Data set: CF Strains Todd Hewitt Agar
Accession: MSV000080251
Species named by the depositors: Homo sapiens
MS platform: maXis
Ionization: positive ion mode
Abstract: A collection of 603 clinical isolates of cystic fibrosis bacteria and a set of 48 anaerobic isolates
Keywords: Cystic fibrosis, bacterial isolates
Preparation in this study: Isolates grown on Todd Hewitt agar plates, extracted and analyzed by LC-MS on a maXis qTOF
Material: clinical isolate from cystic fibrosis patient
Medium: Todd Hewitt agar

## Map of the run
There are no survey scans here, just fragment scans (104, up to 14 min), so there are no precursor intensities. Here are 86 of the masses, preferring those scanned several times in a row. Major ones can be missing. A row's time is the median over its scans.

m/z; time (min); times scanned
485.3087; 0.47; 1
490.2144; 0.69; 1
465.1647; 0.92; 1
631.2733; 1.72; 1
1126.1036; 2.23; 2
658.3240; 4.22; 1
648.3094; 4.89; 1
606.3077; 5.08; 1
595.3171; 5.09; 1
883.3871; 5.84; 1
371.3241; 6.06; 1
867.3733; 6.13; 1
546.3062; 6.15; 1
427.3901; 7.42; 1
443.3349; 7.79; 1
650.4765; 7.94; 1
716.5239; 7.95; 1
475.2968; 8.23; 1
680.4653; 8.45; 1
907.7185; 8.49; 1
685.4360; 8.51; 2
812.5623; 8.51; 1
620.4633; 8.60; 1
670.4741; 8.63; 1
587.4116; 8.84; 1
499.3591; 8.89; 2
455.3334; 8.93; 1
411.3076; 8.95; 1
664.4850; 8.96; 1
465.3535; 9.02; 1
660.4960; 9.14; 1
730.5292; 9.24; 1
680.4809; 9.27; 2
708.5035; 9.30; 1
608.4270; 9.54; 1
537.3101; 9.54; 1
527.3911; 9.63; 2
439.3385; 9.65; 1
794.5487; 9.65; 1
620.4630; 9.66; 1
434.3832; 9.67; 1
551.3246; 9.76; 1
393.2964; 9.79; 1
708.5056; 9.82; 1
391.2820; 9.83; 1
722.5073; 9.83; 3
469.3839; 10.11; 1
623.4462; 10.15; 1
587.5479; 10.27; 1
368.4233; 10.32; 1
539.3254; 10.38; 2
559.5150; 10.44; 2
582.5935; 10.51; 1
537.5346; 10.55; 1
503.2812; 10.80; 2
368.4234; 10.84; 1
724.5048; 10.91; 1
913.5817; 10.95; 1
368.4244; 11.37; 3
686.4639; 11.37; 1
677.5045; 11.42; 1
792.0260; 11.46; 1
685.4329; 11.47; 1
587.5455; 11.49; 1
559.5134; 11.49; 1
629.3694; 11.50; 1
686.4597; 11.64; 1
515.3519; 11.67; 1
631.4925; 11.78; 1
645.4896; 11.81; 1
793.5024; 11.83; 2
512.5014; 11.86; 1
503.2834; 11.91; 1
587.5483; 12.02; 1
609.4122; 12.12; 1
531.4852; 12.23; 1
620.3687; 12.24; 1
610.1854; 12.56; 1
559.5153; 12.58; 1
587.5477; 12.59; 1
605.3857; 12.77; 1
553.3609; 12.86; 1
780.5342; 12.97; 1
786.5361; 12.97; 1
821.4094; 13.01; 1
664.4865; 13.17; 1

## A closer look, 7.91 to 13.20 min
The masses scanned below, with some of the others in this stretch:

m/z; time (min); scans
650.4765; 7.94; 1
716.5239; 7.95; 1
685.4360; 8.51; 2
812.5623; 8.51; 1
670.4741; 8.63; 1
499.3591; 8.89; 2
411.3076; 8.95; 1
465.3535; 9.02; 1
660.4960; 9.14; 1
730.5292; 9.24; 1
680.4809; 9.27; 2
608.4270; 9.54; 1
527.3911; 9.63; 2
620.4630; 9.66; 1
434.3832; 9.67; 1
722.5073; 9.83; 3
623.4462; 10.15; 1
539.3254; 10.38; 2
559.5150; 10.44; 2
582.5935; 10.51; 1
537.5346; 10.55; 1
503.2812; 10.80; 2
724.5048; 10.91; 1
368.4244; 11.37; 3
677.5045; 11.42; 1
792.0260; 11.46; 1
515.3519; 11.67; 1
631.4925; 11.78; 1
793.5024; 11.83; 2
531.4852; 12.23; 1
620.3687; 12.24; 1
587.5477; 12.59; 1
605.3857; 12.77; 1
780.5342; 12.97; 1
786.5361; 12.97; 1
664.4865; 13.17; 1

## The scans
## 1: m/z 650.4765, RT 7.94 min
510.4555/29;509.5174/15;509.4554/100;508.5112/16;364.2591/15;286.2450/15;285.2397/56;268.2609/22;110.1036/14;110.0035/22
Fragments are those of a phosphatidylethanolamine. Mass fits PE 29:0, C34H68NO8P, as [M+H]+. Sum composition; the individual chains are not resolved.
Peak formulas, by exact mass:
  509.4554: C32H61O4+
  508.5112: C33H66NO2+
  364.2591: C18H39NO4P+
  285.2397: C17H33O3+
  268.2609: C17H34NO+

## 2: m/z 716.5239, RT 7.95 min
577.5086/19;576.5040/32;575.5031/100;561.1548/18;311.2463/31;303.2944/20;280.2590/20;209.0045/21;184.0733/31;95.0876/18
Composition C39H75NO8P+; not identified further.

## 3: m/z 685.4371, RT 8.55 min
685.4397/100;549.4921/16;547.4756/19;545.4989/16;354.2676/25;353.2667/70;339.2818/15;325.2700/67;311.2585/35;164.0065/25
Best ion formula, uncertain: C42H63NaO4P+. Another ion of the same compound would help confirm this.

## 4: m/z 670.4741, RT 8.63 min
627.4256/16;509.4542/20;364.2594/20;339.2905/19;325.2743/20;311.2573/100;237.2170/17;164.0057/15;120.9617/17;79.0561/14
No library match. No formula scored well.

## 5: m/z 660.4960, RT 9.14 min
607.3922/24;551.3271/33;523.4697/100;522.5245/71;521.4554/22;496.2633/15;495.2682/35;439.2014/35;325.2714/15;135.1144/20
Best ion formula, uncertain: C36H71NO7P+. (p = 0.76). Class: Glycerophospholipids.
Peak formulas, by exact mass:
  523.4697: C33H63O4+
  522.5245: C34H68NO2+
  521.4554: C33H61O4+
  325.2714: C20H37O3+

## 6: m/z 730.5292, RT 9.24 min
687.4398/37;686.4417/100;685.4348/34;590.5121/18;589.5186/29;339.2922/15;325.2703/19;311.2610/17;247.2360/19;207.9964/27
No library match. No formula scored well.

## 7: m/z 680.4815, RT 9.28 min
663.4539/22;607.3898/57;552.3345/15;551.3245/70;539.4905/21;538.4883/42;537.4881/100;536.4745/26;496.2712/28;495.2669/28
Best ion formula, uncertain: C42H67NO4P+.

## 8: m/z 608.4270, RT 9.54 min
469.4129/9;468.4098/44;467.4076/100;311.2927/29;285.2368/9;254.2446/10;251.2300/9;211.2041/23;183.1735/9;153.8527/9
Fragments are those of a phosphatidylethanolamine. Mass fits PE 26:0, C31H62NO8P, as [M+H]+. Only the total of carbons and double bonds is known.
Peak formulas, by exact mass:
  467.4076: C29H55O4+
  311.2927: C20H39O2+
  211.2041: C14H27O+
  183.1735: C12H23O+

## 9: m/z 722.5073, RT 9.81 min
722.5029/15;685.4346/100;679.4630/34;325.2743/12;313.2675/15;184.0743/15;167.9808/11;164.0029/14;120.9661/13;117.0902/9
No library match. No formula scored well.

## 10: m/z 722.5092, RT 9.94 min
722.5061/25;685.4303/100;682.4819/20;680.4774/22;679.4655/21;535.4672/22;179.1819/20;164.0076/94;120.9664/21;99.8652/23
Best ion formula, uncertain: C39H74NNaO7P+. Another ion of the same compound would help confirm this.

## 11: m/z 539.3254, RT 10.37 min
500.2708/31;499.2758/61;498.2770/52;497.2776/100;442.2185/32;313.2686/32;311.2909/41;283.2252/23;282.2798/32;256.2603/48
Composition C31H49NaO4P+; not identified further. Another ion of the same compound would help confirm this. Much of the strong signal is not assigned to this ion.

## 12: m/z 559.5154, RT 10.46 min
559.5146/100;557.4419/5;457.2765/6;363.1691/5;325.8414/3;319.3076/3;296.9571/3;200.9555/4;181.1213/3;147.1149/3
Best ion formula, uncertain: C34H68N2NaO2+. Another ion of the same compound would help confirm this.

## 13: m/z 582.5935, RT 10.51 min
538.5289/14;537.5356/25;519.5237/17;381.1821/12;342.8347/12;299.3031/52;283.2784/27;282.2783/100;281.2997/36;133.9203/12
Composition C36H76N3O2+; not identified further. Another ion of the same compound would help confirm this. (p = 0.95).
Peak formulas, by exact mass:
  538.5289: C33H68N3O2+ (loss of C3H8)
  537.5356: C34H69N2O2+ (loss of C2H7N)
  519.5237: C34H67N2O+
  299.3031: C18H39N2O+
  282.2783: C18H36NO+

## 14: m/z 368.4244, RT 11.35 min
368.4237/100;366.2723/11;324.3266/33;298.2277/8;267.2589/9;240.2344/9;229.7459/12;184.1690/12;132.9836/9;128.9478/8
Best ion formula, uncertain: C25H54N+. A better scan would help confirm this.

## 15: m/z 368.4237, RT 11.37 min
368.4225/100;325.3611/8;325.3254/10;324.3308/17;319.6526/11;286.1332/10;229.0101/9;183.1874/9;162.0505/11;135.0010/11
Best ion formula, uncertain: C25H54N+. A better scan would help confirm this.

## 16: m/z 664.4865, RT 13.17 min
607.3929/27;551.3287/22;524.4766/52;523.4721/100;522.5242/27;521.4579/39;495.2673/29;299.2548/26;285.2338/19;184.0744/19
Best ion formula, uncertain: C35H71NO8P+. (p = 0.58).
Peak formulas, by exact mass:
  523.4721: C33H63O4+
  522.5242: C34H68NO2+
  521.4579: C33H61O4+
  299.2548: C18H35O3+

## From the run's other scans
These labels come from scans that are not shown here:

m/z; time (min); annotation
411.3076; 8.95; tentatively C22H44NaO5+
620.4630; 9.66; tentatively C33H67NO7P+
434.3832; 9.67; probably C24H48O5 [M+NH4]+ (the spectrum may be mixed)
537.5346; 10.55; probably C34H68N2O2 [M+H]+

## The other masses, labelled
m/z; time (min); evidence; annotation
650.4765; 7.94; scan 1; PE 29:0, C34H68NO8P [M+H]+
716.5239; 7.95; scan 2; probably C39H75NO8P+
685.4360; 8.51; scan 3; tentatively C42H63NaO4P+
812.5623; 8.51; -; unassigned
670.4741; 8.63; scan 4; unassigned
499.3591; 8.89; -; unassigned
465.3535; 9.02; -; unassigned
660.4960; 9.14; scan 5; tentatively C36H71NO7P+
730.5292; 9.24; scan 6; unassigned
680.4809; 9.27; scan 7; tentatively C42H67NO4P+
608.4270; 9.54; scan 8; PE 26:0, C31H62NO8P [M+H]+
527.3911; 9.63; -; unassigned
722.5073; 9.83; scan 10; tentatively C39H74NNaO7P+
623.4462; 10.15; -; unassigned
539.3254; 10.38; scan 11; probably C31H49NaO4P+ (the spectrum may be mixed)
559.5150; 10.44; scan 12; tentatively C34H68N2NaO2+
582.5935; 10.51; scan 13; probably C36H76N3O2+
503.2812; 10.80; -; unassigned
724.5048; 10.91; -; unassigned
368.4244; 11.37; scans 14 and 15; tentatively C25H54N+
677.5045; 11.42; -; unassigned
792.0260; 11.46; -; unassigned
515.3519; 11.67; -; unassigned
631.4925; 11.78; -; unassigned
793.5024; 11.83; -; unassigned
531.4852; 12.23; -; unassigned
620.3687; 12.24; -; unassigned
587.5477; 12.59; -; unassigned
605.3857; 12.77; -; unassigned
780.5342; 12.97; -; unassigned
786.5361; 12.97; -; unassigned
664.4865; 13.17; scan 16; tentatively C35H71NO8P+